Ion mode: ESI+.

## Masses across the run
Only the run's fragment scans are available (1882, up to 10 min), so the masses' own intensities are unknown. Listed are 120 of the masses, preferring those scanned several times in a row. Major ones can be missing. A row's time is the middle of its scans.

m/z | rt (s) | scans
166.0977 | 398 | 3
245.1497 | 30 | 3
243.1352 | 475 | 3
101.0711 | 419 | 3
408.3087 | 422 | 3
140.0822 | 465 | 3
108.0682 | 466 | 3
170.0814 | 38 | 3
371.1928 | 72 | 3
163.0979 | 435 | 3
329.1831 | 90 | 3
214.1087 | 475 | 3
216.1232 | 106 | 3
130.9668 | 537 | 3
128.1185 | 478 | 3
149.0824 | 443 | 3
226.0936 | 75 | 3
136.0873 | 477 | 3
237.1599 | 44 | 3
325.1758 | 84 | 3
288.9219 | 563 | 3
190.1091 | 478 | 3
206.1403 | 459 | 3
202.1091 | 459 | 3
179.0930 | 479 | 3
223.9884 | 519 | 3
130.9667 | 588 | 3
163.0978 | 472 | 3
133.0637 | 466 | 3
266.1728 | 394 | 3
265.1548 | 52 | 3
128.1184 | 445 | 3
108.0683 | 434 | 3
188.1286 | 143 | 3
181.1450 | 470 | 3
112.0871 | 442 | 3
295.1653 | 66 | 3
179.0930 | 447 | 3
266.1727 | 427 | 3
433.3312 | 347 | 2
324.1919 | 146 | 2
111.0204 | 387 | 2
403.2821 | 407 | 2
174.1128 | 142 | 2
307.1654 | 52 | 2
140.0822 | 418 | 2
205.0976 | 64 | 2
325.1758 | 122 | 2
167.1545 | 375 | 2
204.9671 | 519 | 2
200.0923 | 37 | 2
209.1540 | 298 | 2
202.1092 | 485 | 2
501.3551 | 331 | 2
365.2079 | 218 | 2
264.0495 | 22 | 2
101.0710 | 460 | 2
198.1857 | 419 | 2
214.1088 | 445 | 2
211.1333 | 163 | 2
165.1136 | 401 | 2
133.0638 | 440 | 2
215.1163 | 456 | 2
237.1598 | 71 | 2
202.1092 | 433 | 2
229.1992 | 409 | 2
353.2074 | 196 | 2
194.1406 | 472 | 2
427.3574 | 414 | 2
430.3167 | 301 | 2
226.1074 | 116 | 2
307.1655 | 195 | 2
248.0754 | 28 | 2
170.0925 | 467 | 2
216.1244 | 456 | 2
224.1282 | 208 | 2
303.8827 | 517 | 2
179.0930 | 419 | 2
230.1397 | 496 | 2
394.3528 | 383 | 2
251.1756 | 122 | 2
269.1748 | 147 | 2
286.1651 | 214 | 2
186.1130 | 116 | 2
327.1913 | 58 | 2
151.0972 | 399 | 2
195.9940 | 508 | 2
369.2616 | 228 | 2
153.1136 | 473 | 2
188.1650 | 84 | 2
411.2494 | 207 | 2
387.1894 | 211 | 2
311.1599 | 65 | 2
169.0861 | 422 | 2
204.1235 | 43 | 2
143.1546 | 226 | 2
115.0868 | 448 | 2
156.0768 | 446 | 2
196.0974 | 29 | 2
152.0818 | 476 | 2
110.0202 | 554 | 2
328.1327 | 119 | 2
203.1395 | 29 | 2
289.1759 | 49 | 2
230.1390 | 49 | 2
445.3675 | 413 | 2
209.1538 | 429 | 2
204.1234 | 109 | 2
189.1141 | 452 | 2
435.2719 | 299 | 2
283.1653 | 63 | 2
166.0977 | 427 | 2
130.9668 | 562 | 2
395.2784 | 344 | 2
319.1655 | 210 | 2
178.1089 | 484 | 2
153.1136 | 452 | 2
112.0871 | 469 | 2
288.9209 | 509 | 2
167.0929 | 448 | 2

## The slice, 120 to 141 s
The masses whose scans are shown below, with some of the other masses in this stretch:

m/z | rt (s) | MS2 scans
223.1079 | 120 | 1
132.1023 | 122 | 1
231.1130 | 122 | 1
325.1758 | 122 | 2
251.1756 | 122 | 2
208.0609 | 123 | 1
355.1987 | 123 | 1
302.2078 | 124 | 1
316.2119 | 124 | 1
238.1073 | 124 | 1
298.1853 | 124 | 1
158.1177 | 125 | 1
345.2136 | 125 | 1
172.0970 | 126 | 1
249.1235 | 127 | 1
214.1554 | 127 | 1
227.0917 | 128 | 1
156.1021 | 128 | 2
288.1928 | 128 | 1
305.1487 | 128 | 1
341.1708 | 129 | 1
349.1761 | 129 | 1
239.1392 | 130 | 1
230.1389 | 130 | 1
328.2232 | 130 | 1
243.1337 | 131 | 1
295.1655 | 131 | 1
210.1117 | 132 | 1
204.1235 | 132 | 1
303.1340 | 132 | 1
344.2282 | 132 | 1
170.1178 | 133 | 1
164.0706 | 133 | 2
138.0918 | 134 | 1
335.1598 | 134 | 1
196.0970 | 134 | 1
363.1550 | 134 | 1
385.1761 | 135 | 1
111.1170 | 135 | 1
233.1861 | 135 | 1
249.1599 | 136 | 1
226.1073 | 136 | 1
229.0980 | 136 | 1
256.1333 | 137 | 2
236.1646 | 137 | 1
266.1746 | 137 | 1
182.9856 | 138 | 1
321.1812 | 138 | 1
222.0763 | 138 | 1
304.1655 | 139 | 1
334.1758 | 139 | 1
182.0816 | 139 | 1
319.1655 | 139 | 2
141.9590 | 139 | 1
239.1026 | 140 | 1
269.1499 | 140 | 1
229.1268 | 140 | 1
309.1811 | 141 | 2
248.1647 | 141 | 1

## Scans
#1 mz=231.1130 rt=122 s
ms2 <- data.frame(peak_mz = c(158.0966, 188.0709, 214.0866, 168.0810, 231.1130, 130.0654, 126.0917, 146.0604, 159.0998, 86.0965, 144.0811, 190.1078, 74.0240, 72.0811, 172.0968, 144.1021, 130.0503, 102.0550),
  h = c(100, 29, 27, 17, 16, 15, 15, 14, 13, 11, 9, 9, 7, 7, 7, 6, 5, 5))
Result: Level 3: C13H14N2O2 | [M+H]+ | Tetrahydroharman-3-carboxylic acid or isomer | CC1NC(C(=O)O)Cc2c1[nH]c1ccccc21. Class: Harmala alkaloids.
Assigned peaks: 231.1130: C13H15N2O2+ (precursor); 214.0866: C13H12NO2+ (NH3 lost); 188.0709: C11H10NO2+ (C2H5N lost); 168.0810: C12H10N+ (CH5NO2 lost); 158.0966: C11H12N+ (C2H3NO2 lost); 146.0604: C9H8NO+ (C4H7NO lost); 144.0811: C10H10N+ (C3H5NO2 lost); 130.0654: C9H8N+ (C4H7NO2 lost); 102.0550: C4H8NO2+ (C9H7N lost); 74.0240: C2H4NO2+ (C11H11N lost)

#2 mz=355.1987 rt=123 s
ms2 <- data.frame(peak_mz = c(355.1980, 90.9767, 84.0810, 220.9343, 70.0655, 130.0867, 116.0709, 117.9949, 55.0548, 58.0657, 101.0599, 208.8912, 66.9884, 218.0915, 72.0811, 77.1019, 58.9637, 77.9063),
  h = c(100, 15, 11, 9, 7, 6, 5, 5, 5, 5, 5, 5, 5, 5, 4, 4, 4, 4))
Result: Small ions: 130.0867 C6H12NO2+, 116.0709 C5H10NO2+, 101.0599 C5H9O2+, 84.0810 C5H10N+, 72.0811 C4H10N+, 70.0655 C4H8N+, 58.0657 C3H8N+, 55.0548 C4H7+. Possible markers: 84.0810 (lysine or pipecolate immonium), 70.0655 (proline immonium).

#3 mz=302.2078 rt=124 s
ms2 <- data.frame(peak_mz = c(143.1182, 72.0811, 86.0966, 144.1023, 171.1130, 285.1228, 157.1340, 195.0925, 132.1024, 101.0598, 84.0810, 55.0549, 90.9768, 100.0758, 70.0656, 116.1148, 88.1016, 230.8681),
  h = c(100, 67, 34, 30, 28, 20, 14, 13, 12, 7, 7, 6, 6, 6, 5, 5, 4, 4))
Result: Likely formula C14H27N3O4 ([M+H]+, ion C14H28N3O4+).
Assigned peaks: 171.1130: C8H15N2O2+ (C6H13NO2 lost); 157.1340: C8H17N2O+ (C6H11NO3 lost); 144.1023: C7H14NO2+ (C7H14N2O2 lost); 143.1182: C7H15N2O+ (C7H13NO3 lost); 132.1024: C6H14NO2+ (C8H14N2O2 lost); 101.0598: C5H9O2+; 100.0758: C5H10NO+; 86.0966: C5H12N+; 84.0810: C5H10N+; 72.0811: C4H10N+; 70.0656: C4H8N+; 55.0549: C4H7+
Chance of each structure for C14H27N3O4 [M+H]+: Ala-Val-Ile, CCC(C)C(NC(=O)C(NC(=O)C(C)N)C(C)C)C(=O)O 17%; Ala-Val-Leu, CC(C)CC(NC(=O)C(NC(=O)C(C)N)C(C)C)C(=O)O 12%; something else 71%

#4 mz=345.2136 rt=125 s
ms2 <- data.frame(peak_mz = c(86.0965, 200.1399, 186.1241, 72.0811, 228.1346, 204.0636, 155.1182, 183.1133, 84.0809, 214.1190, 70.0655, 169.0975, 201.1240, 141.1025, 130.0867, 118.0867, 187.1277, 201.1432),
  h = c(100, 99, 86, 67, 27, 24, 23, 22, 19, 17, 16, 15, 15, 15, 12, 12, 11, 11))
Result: Likely formula C15H28N4O5 ([M+H]+, ion C15H29N4O5+).
Assigned peaks: 228.1346: C10H18N3O3+ (C5H11NO2 lost); 214.1190: C9H16N3O3+ (C6H13NO2 lost); 201.1240: C9H17N2O3+ (C6H12N2O2 lost); 200.1399: C9H18N3O2+ (C6H11NO3 lost); 186.1241: C8H16N3O2+ (C7H13NO3 lost); 183.1133: C9H15N2O2+ (C6H14N2O3 lost); 169.0975: C8H13N2O2+ (C7H16N2O3 lost); 155.1182: C8H15N2O+ (C7H14N2O4 lost); 141.1025: C7H13N2O+; 130.0867: C6H12NO2+; 118.0867: C5H12NO2+; 86.0965: C5H12N+; 84.0809: C5H10N+; 72.0811: C4H10N+; 70.0655: C4H8N+

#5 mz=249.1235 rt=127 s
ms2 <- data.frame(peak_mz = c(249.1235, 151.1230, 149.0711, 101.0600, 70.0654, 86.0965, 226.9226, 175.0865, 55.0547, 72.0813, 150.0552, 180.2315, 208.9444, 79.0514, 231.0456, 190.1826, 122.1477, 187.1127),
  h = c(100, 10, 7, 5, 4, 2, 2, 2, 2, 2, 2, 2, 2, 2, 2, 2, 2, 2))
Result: Ion formula probably C13H17N2O3+.
Assigned peaks: 249.1235: C13H17N2O3+ (precursor); 175.0865: C10H11N2O+ (C3H6O2 lost); 151.1230: C9H15N2+ (C4H2O3 lost); 150.0552: C8H8NO2+ (C5H9NO lost); 149.0711: C8H9N2O+ (C5H8O2 lost); 101.0600: C5H9O2+ (C8H8N2O lost); 86.0965: C5H12N+ (C8H5NO3 lost); 72.0813: C4H10N+ (C9H7NO3 lost); 70.0654: C4H8N+ (C9H9NO3 lost); 55.0547: C4H7+ (C9H10N2O3 lost)

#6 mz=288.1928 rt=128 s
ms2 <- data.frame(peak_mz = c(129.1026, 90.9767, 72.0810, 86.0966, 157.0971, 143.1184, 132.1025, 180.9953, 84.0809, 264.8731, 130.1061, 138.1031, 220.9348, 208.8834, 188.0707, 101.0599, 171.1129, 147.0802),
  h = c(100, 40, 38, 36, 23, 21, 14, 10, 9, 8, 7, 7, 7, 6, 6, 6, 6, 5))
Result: Likely formula C13H25N3O4 ([M+H]+, ion C13H26N3O4+). Class: Carboxylic acids and derivatives.
Assigned peaks: 171.1129: C8H15N2O2+ (C5H11NO2 lost); 157.0971: C7H13N2O2+ (C6H13NO2 lost); 147.0802: C10H11O+; 143.1184: C7H15N2O+ (C6H11NO3 lost); 138.1031: C7H12N3+ (C6H14O4 lost); 132.1025: C6H14NO2+ (C7H12N2O2 lost); 129.1026: C6H13N2O+ (C7H13NO3 lost); 101.0599: C5H9O2+ (C8H17N3O2 lost); 86.0966: C5H12N+; 84.0809: C5H10N+; 72.0810: C4H10N+
Chance of each structure for C13H25N3O4 [M+H]+: Gly-Val-Leu, CC(C)CC(NC(=O)C(NC(=O)CN)C(C)C)C(=O)O 31%; Gly-Val-Ile, CCC(C)C(NC(=O)C(NC(=O)CN)C(C)C)C(=O)O 7%; something else 62%

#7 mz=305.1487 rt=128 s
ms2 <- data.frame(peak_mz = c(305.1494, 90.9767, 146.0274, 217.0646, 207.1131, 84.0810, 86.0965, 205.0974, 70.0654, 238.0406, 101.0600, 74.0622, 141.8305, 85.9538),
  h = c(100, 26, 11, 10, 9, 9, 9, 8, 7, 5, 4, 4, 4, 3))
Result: Ion formula probably C16H21N2O4+. A better scan would help confirm this.

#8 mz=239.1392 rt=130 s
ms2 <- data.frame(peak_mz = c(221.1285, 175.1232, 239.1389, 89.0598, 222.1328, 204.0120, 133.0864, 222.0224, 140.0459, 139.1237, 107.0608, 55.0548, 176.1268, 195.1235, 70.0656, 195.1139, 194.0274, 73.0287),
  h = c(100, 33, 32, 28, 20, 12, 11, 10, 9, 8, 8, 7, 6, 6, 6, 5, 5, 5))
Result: Likely formula C12H18N2O3 ([M+H]+, ion C12H19N2O3+).
Assigned peaks: 239.1389: C12H19N2O3+ (precursor); 221.1285: C12H17N2O2+ (H2O lost); 195.1139: C10H15N2O2+ (C2H4O lost); 175.1232: C11H15N2+ (CH2O2 + H2O lost); 139.1237: C8H15N2+ (C4H4O3 lost); 107.0608: C6H7N2+ (C6H12O3 lost); 73.0287: C3H5O2+ (C9H14N2O lost); 70.0656: C4H8N+ (C8H11NO3 lost); 55.0548: C4H7+ (C8H12N2O3 lost)

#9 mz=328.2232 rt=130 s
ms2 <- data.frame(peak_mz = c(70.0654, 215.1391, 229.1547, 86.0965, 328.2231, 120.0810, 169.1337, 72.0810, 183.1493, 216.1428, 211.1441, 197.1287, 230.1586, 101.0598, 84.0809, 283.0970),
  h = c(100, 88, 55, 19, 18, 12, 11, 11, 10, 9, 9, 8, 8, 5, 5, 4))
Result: Likely formula C16H29N3O4 ([M+H]+, ion C16H30N3O4+).
Assigned peaks: 328.2231: C16H30N3O4+ (precursor); 229.1547: C11H21N2O3+ (C5H9NO lost); 215.1391: C10H19N2O3+ (C6H11NO lost); 211.1441: C11H19N2O2+ (C5H11NO2 lost); 197.1287: C10H17N2O2+ (C6H13NO2 lost); 183.1493: C10H19N2O+ (C6H11NO3 lost); 169.1337: C9H17N2O+ (C7H13NO3 lost); 120.0810: C8H10N+; 101.0598: C5H9O2+; 86.0965: C5H12N+; 84.0809: C5H10N+; 72.0810: C4H10N+; 70.0654: C4H8N+
Chance of each structure for C16H29N3O4 [M+H]+: Diprotin B, CC(C)CC(NC(=O)C1CCCN1C(=O)C(N)C(C)C)C(=O)O 18%; CCC(C)C(NC(=O)C1CCCN1C(=O)C(N)C(C)C)C(=O)O 12%; Ile-Pro-Val, CCC(C)C(N)C(=O)N1CCCC1C(=O)NC(C(=O)O)C(C)C 11%; Leu-Pro-Val, CC(C)CC(N)C(=O)N1CCCC1C(=O)NC(C(=O)O)C(C)C 4%; something else 55%

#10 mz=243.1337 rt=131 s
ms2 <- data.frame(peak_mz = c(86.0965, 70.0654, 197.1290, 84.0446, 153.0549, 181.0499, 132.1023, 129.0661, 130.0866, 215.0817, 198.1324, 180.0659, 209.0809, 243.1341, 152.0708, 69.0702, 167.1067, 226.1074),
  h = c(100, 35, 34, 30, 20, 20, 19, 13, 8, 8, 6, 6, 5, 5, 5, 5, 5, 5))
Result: Likely formula C11H18N2O4 ([M+H]+, ion C11H19N2O4+).
Assigned peaks: 243.1341: C11H19N2O4+ (precursor); 226.1074: C11H16NO4+ (NH3 lost); 197.1290: C10H17N2O2+ (CH2O2 lost); 180.0659: C9H10NO3+; 167.1067: C10H15O2+ (CH4N2O2 lost); 153.0549: C8H9O3+ (C3H10N2O lost); 152.0708: C8H10NO2+ (C3H9NO2 lost); 132.1023: C6H14NO2+ (C5H5NO2 lost); 130.0866: C6H12NO2+ (C5H7NO2 lost); 129.0661: C5H9N2O2+ (C6H10O2 lost); 86.0965: C5H12N+ (C6H7NO4 lost); 84.0446: C4H6NO+ (C7H13NO3 lost); 70.0654: C4H8N+ (C7H11NO4 lost); 69.0702: C5H9+ (C6H10N2O4 lost)

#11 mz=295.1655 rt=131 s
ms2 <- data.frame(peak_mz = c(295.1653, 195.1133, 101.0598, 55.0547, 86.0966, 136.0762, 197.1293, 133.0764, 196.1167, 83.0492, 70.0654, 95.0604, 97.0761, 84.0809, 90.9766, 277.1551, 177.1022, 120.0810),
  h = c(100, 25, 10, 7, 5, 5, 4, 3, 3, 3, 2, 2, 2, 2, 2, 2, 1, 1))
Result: Composition C15H23N2O4+; not identified further.
Assigned peaks: 295.1653: C15H23N2O4+ (precursor); 277.1551: C15H21N2O3+ (H2O lost); 197.1293: C10H17N2O2+ (C5H6O2 lost); 195.1133: C10H15N2O2+ (C5H8O2 lost); 177.1022: C10H13N2O+ (C5H10O3 lost); 136.0762: C8H10NO+ (C7H13NO3 lost); 133.0764: C8H9N2+ (C7H14O4 lost); 120.0810: C8H10N+ (C7H13NO4 lost); 101.0598: C5H9O2+ (C10H14N2O2 lost); 97.0761: C5H9N2+ (C10H14O4 lost); 95.0604: C5H7N2+; 86.0966: C5H12N+; 84.0809: C5H10N+; 83.0492: C5H7O+; 70.0654: C4H8N+; 55.0547: C4H7+

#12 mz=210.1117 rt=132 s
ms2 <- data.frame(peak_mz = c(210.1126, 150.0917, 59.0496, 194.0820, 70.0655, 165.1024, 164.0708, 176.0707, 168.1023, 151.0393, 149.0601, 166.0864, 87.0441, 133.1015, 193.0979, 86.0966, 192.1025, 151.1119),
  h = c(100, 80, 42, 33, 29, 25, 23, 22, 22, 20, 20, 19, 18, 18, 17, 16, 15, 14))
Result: Ion formula probably C11H16NO3+. A better scan would help confirm this.
Assigned peaks: 210.1126: C11H16NO3+ (precursor); 194.0820: C10H12NO3+ (CH4 lost); 192.1025: C11H14NO2+ (H2O lost); 176.0707: C10H10NO2+; 168.1023: C9H14NO2+ (C2H2O lost); 166.0864: C9H12NO2+ (C2H4O lost); 164.0708: C9H10NO2+ (C2H6O lost); 151.1119: C10H15O+ (CHNO2 lost); 151.0393: C8H7O3+ (C3H9N lost); 150.0917: C9H12NO+ (C2H4O2 lost); 149.0601: C9H9O2+ (C2H7NO lost); 133.1015: C10H13+ (CH3NO3 lost); 87.0441: C4H7O2+ (C7H9NO lost); 86.0966: C5H12N+ (C6H4O3 lost); 70.0655: C4H8N+ (C7H8O3 lost); 59.0496: C3H7O+ (C8H9NO2 lost)

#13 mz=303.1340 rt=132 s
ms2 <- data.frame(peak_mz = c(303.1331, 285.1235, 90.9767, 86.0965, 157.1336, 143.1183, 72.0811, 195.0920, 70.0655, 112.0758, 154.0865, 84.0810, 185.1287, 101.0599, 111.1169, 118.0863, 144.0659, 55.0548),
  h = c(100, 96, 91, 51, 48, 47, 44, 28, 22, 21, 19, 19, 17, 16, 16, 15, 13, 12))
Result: [M+H]+ of C16H18N2O4; best candidate, uncertain: Aspergillspin B, OCC(O)C(O)CC(O)c1nccc2c1[nH]c1ccccc12.
Assigned peaks: 303.1331: C16H19N2O4+ (precursor); 285.1235: C16H17N2O3+ (H2O lost); 195.0920: C13H11N2+ (C3H8O4 lost); 154.0865: C8H12NO2+ (C8H7NO2 lost); 144.0659: C6H10NO3+ (C10H9NO lost); 118.0863: C5H12NO2+ (C11H7NO2 lost); 112.0758: C6H10NO+ (C10H9NO3 lost); 111.1169: C8H15+ (C8H4N2O4 lost); 101.0599: C5H9O2+; 86.0965: C5H12N+; 84.0810: C5H10N+; 72.0811: C4H10N+; 70.0655: C4H8N+; 55.0548: C4H7+
Chance of each structure for C16H18N2O4 [M+H]+: Aspergillspin B, OCC(O)C(O)CC(O)c1nccc2c1[nH]c1ccccc12 55%; something else 45%

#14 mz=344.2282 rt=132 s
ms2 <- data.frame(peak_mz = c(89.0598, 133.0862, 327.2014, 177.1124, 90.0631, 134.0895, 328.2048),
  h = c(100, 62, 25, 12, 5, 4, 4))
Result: [M+NH4]+ of C14H30O8: heptaethylene glycol, OCCOCCOCCOCCOCCOCCOCCO. Class: Organooxygen compounds.
Assigned peaks: 327.2014: C14H31O8+ (NH3 lost); 177.1124: C8H17O4+ (*CCOCCOCCOCCO); 133.0862: C6H13O3+ (*CCOCCOCCO); 89.0598: C4H9O2+ (*CCOCCO)
Chance of each structure for C14H30O8 [M+NH4]+: heptaethylene glycol, OCCOCCOCCOCCOCCOCCOCCO 96%; something else 4%

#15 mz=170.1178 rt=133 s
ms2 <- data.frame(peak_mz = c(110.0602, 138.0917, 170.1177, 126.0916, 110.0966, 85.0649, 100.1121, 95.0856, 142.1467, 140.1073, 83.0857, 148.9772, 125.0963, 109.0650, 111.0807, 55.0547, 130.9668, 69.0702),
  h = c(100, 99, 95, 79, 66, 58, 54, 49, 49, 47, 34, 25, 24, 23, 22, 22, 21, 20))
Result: Likely formula C9H15NO2 ([M+H]+, ion C9H16NO2+).
Assigned peaks: 170.1177: C9H16NO2+ (precursor); 140.1073: C8H14NO+ (CH2O lost); 138.0917: C8H12NO+ (CH4O lost); 126.0916: C7H12NO+ (C2H4O lost); 125.0963: C8H13O+ (CH3NO lost); 111.0807: C7H11O+ (C2H5NO lost); 110.0966: C7H12N+ (C2H4O2 lost); 110.0602: C6H8NO+ (C3H8O lost); 109.0650: C7H9O+ (C2H7NO lost); 100.1121: C6H14N+ (C3H2O2 lost); 95.0856: C7H11+ (C2H5NO2 lost); 85.0649: C5H9O+ (C4H7NO lost); 83.0857: C6H11+ (C3H5NO2 lost); 69.0702: C5H9+ (C4H7NO2 lost); 55.0547: C4H7+ (C5H9NO2 lost)

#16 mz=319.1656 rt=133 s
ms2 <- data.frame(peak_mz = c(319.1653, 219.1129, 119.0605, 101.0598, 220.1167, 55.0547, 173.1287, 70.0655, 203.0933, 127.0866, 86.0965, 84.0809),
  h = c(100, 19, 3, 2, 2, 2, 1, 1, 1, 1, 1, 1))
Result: Ion formula probably C17H23N2O4+.
Assigned peaks: 319.1653: C17H23N2O4+ (precursor); 219.1129: C12H15N2O2+ (C5H8O2 lost); 173.1287: C8H17N2O2+ (C9H6O2 lost); 127.0866: C6H11N2O+ (C11H12O3 lost); 119.0605: C7H7N2+; 101.0598: C5H9O2+; 86.0965: C5H12N+; 84.0809: C5H10N+; 70.0655: C4H8N+; 55.0547: C4H7+
Chance of each structure for C17H23N2O4 [M]+: O=C(O)CCCCn1c[n+](CCCCC(=O)O)c2ccccc21 (in silico) 15%; something else 85%

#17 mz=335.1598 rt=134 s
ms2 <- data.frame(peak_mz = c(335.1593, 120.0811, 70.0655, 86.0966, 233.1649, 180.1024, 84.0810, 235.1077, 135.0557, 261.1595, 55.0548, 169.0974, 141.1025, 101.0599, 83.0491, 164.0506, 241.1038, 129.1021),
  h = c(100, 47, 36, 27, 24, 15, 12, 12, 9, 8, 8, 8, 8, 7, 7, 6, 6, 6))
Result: Neutral losses: C2H2O3 to 261.1595. Small ions: 169.0974 C8H13N2O2+, 141.1025 C7H13N2O+, 120.0811 C8H10N+, 101.0599 C5H9O2+, 86.0966 C5H12N+, 84.0810 C5H10N+, 83.0491 C5H7O+, 70.0655 C4H8N+, 55.0548 C4H7+. Possible markers: 120.0811 (phenylalanine immonium), 86.0966 (leucine or isoleucine immonium), 84.0810 (lysine or pipecolate immonium). Formula candidates: C17H23N2O5+, score 0.32.

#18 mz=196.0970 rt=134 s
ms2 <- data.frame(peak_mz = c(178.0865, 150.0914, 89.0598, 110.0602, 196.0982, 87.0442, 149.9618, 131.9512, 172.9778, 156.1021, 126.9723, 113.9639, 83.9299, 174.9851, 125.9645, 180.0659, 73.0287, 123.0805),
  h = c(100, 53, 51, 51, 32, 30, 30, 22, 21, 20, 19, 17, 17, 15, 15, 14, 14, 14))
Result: Composition C10H14NO3+; not identified further.
Assigned peaks: 196.0982: C10H14NO3+ (precursor); 180.0659: C9H10NO3+ (CH4 lost); 178.0865: C10H12NO2+ (H2O lost); 150.0914: C9H12NO+ (CH2O2 lost); 123.0805: C8H11O+ (C2H3NO2 lost); 110.0602: C6H8NO+ (C4H6O2 lost); 89.0598: C4H9O2+ (C6H5NO lost); 87.0442: C4H7O2+ (C6H7NO lost); 73.0287: C3H5O2+ (C7H9NO lost)

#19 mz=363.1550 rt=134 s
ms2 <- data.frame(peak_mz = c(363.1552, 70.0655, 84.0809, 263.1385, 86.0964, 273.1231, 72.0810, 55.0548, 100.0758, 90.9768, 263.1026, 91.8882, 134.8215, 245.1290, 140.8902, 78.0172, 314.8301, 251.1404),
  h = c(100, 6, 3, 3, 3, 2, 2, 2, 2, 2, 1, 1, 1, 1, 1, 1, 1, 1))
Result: Small ions: 100.0758 C5H10NO+, 86.0964 C5H12N+, 84.0809 C5H10N+, 72.0810 C4H10N+, 70.0655 C4H8N+, 55.0548 C4H7+. Possible markers: 86.0964 (leucine or isoleucine immonium), 84.0809 (lysine or pipecolate immonium), 70.0655 (proline immonium). Formula candidates: C18H23N2O6+, score 0.38.

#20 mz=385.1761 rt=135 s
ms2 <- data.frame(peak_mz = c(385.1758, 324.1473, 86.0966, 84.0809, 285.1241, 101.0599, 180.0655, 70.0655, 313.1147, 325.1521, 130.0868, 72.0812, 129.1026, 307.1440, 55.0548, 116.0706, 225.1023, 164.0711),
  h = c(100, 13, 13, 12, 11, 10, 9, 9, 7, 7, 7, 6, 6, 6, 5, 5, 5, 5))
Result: Likely formula C21H24N2O5 ([M+H]+, ion C21H25N2O5+).
Assigned peaks: 385.1758: C21H25N2O5+ (precursor); 324.1473: C19H20N2O3+•; 307.1440: C19H19N2O2+ (C2H6O3 lost); 285.1241: C16H17N2O3+ (C5H8O2 lost); 225.1023: C14H13N2O+ (C7H12O4 lost); 180.0655: C9H10NO3+; 164.0711: C9H10NO2+; 130.0868: C6H12NO2+; 129.1026: C6H13N2O+; 116.0706: C5H10NO2+; 101.0599: C5H9O2+; 86.0966: C5H12N+; 84.0809: C5H10N+; 72.0812: C4H10N+; 70.0655: C4H8N+; 55.0548: C4H7+
Chance of each structure for C21H21NO5 [M+NH4]+: (4-oxo-3-phenoxychromen-7-yl) 2-amino-3-methylpentanoate, CCC(C)C(N)C(=O)Oc1ccc2c(=O)c(Oc3ccccc3)coc2c1 15%; something else 85%

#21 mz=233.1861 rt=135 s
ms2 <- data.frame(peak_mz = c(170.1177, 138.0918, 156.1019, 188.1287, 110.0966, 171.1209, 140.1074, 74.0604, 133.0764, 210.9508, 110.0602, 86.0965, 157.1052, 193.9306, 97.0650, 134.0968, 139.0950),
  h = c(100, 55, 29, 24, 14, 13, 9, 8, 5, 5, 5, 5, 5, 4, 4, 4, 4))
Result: Likely formula C11H21NO3 ([M+NH4]+, ion C11H25N2O3+).
Assigned peaks: 188.1287: C9H18NO3+ (C2H7N lost); 170.1177: C9H16NO2+; 156.1019: C8H14NO2+; 140.1074: C8H14NO+; 138.0918: C8H12NO+; 134.0968: C9H12N+; 110.0966: C7H12N+; 110.0602: C6H8NO+; 97.0650: C6H9O+; 86.0965: C5H12N+ (C6H13NO3 lost); 74.0604: C3H8NO+ (C8H17NO2 lost)

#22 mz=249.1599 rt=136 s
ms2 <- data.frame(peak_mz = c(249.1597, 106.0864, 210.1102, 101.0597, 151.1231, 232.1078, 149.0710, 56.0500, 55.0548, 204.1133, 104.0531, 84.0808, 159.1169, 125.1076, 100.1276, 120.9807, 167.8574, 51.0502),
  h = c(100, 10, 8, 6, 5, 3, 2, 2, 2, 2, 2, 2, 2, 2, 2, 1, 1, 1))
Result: Ion formula probably C14H21N2O2+.
Assigned peaks: 249.1597: C14H21N2O2+ (precursor); 159.1169: C12H15+ (C2H6N2O2 lost); 151.1231: C9H15N2+ (C5H6O2 lost); 149.0710: C8H9N2O+ (C6H12O lost); 125.1076: C7H13N2+ (C7H8O2 lost); 106.0864: C4H12NO2+ (C10H9N lost); 101.0597: C5H9O2+ (C9H12N2 lost); 84.0808: C5H10N+ (C9H11NO2 lost); 56.0500: C3H6N+ (C11H15NO2 lost); 55.0548: C4H7+ (C10H14N2O2 lost)

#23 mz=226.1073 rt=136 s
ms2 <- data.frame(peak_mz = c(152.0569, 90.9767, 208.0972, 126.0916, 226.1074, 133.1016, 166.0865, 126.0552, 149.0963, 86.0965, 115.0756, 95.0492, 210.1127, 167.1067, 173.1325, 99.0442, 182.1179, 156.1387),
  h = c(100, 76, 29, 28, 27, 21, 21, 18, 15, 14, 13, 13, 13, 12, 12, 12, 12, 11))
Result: Ion formula probably C11H16NO4+.

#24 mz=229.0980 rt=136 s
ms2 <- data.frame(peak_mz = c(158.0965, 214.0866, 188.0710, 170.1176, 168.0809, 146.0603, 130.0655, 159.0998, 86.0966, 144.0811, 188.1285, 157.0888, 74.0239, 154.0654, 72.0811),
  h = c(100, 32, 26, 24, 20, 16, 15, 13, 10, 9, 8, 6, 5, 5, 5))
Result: Composition C13H13N2O2+; not identified further. A better scan would help confirm this.
Assigned peaks: 188.0710: C11H10NO2+ (C2H3N lost); 168.0809: C12H10N+ (CH3NO2 lost); 158.0965: C11H12N+ (C2HNO2 lost); 154.0654: C11H8N+ (C2H5NO2 lost); 146.0603: C9H8NO+ (C4H5NO lost); 144.0811: C10H10N+ (C3H3NO2 lost); 130.0655: C9H8N+ (C4H5NO2 lost); 74.0239: C2H4NO2+ (C11H9N lost)
Chance of each structure for C13H12N2O2 [M+H]+: CC1=NC(C(=O)O)Cc2c1[nH]c1ccccc21 45%; something else 55%

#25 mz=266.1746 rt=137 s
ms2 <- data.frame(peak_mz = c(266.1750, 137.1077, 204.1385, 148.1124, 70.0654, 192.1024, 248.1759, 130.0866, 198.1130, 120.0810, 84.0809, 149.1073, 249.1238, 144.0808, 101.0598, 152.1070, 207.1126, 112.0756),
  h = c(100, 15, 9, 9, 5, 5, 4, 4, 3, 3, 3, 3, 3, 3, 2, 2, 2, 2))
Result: Likely formula C15H23NO3 ([M+H]+, ion C15H24NO3+). A better scan would help confirm this.
Assigned peaks: 266.1750: C15H24NO3+ (precursor); 204.1385: C13H18NO+ (C2H6O2 lost); 198.1130: C10H16NO3+ (C5H8 lost); 192.1024: C11H14NO2+ (C4H10O lost); 152.1070: C9H14NO+ (C6H10O2 lost); 148.1124: C10H14N+ (C5H10O3 lost); 144.0808: C10H10N+; 130.0866: C6H12NO2+ (C9H12O lost); 120.0810: C8H10N+ (C7H14O3 lost); 112.0756: C6H10NO+ (C9H14O2 lost); 101.0598: C5H9O2+ (C10H15NO lost); 84.0809: C5H10N+ (C10H14O3 lost); 70.0654: C4H8N+ (C11H16O3 lost)
Chance of each structure for C15H23NO3 [M+H]+: oxprenolol, C=CCOc1ccccc1OCC(O)CNC(C)C 13%; something else 87%

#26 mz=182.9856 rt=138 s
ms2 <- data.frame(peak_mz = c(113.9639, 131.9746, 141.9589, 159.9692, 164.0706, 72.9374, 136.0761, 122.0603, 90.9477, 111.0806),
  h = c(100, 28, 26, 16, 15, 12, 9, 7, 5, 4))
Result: Likely inorganic or metal-containing ion.

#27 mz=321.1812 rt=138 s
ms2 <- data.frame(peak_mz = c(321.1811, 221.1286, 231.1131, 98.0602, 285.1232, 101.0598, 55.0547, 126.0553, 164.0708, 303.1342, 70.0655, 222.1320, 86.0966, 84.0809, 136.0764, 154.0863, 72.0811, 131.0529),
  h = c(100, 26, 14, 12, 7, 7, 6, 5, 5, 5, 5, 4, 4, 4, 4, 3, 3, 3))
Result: Small ions: 154.0863 C8H12NO2+, 136.0764 C8H10NO+, 126.0553 C6H8NO2+, 101.0598 C5H9O2+, 98.0602 C5H8NO+, 86.0966 C5H12N+, 84.0809 C5H10N+, 72.0811 C4H10N+, 70.0655 C4H8N+, 55.0547 C4H7+. Possible markers: 86.0966 (leucine or isoleucine immonium), 84.0809 (lysine or pipecolate immonium), 70.0655 (proline immonium). Formula candidates: C17H25N2O4+, score 0.39.

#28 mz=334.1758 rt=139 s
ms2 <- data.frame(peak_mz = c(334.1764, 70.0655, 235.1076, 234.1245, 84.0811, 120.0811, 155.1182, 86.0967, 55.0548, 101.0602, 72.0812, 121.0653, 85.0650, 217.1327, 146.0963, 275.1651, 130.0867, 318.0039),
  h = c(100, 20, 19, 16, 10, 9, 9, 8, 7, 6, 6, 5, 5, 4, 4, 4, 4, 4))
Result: Likely formula C17H23N3O4 ([M+H]+, ion C17H24N3O4+). A better scan would help confirm this.
Assigned peaks: 334.1764: C17H24N3O4+ (precursor); 235.1076: C12H15N2O3+ (C5H9NO lost); 234.1245: C12H16N3O2+ (C5H8O2 lost); 155.1182: C8H15N2O+ (C9H9NO3 lost); 146.0963: C10H12N+ (C7H12N2O4 lost); 130.0867: C6H12NO2+; 121.0653: C8H9O+; 120.0811: C8H10N+; 101.0602: C5H9O2+; 86.0967: C5H12N+; 85.0650: C5H9O+; 84.0811: C5H10N+; 72.0812: C4H10N+; 70.0655: C4H8N+; 55.0548: C4H7+
Chance of each structure for C17H23N3O4 [M+H]+: Ala-Phe-Pro, CC(N)C(=O)NC(Cc1ccccc1)C(=O)N1CCCC1C(=O)O 16%; Ala-Pro-Phe, CC(N)C(=O)N1CCCC1C(=O)NC(Cc1ccccc1)C(=O)O 4%; something else 80%

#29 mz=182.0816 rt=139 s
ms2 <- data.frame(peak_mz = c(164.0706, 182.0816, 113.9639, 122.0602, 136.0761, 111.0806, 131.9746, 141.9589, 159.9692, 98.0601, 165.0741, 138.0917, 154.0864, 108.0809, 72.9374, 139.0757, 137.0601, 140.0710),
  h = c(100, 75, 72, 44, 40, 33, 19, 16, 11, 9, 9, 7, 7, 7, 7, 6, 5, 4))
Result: Composition C9H12NO3+; not identified further.
Assigned peaks: 182.0816: C9H12NO3+ (precursor); 164.0706: C9H10NO2+ (H2O lost); 154.0864: C8H12NO2+ (CO lost); 140.0710: C7H10NO2+ (C2H2O lost); 139.0757: C8H11O2+ (HNCO lost); 138.0917: C8H12NO+ (CO2 lost); 137.0601: C8H9O2+ (CH3NO lost); 136.0761: C8H10NO+ (CH2O2 lost); 122.0602: C7H8NO+ (C2H4O2 lost); 111.0806: C7H11O+ (C2HNO2 lost); 108.0809: C7H10N+ (C2H2O3 lost); 98.0601: C5H8NO+ (C4H4O2 lost)

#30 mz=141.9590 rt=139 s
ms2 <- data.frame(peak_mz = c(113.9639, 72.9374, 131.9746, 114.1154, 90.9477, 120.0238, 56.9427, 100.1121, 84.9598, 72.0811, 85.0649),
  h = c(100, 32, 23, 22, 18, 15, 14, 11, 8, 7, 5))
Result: Likely inorganic or metal-containing ion.

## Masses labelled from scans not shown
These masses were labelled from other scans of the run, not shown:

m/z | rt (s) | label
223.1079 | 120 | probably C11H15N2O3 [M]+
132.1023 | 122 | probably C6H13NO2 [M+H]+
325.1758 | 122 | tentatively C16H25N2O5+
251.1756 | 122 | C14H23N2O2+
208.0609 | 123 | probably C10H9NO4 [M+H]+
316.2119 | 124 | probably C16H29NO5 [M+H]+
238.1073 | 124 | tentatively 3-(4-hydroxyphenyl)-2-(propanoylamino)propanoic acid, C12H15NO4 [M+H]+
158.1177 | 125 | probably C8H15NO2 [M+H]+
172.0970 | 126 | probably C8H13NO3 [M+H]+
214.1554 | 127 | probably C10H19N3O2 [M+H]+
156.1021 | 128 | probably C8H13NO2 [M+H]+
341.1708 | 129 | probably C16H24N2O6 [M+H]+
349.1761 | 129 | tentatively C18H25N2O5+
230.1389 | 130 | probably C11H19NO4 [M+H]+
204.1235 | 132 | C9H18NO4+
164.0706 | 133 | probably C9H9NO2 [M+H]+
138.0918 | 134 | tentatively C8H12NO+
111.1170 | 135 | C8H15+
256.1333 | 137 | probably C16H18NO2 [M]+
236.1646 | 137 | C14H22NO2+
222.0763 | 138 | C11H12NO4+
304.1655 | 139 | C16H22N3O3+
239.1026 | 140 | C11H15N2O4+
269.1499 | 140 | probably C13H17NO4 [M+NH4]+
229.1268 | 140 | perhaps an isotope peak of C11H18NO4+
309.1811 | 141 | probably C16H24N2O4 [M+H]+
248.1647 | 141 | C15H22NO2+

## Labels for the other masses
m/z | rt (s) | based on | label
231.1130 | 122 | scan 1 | tentatively Tetrahydroharman-3-carboxylic acid or an isomer, C13H14N2O2 [M+H]+
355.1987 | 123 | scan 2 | unknown
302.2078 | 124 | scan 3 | probably C14H27N3O4 [M+H]+
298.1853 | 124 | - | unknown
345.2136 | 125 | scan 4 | probably C15H28N4O5 [M+H]+
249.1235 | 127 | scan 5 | tentatively C13H17N2O3+
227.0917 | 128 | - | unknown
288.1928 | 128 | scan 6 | probably C13H25N3O4 [M+H]+
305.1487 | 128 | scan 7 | tentatively C16H21N2O4+
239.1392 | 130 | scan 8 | probably C12H18N2O3 [M+H]+
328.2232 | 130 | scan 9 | probably C16H29N3O4 [M+H]+
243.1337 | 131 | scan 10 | probably C11H18N2O4 [M+H]+
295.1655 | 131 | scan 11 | C15H23N2O4+
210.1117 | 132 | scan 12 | tentatively C11H16NO3+
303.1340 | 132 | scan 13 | tentatively Aspergillspin B, C16H18N2O4 [M+H]+
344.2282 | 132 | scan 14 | heptaethylene glycol, C14H30O8 [M+NH4]+, usually a lab contaminant
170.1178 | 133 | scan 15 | probably C9H15NO2 [M+H]+
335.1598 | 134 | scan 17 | unknown
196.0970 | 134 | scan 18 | C10H14NO3+
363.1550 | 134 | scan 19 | unknown
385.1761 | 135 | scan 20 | probably C21H24N2O5 [M+H]+
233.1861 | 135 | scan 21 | probably C11H21NO3 [M+NH4]+
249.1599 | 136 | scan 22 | tentatively C14H21N2O2+
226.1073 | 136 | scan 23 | tentatively C11H16NO4+
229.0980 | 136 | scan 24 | probably C13H13N2O2+
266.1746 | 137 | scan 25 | probably C15H23NO3 [M+H]+
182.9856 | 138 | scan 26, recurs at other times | probably an inorganic or metal-containing ion (perhaps background, or a peak's tail)
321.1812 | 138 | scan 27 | unknown
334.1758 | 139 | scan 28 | probably C17H23N3O4 [M+H]+
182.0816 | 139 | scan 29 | C9H12NO3+
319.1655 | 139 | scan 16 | tentatively C17H23N2O4+
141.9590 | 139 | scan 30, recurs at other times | probably an inorganic or metal-containing ion (perhaps background, or a peak's tail)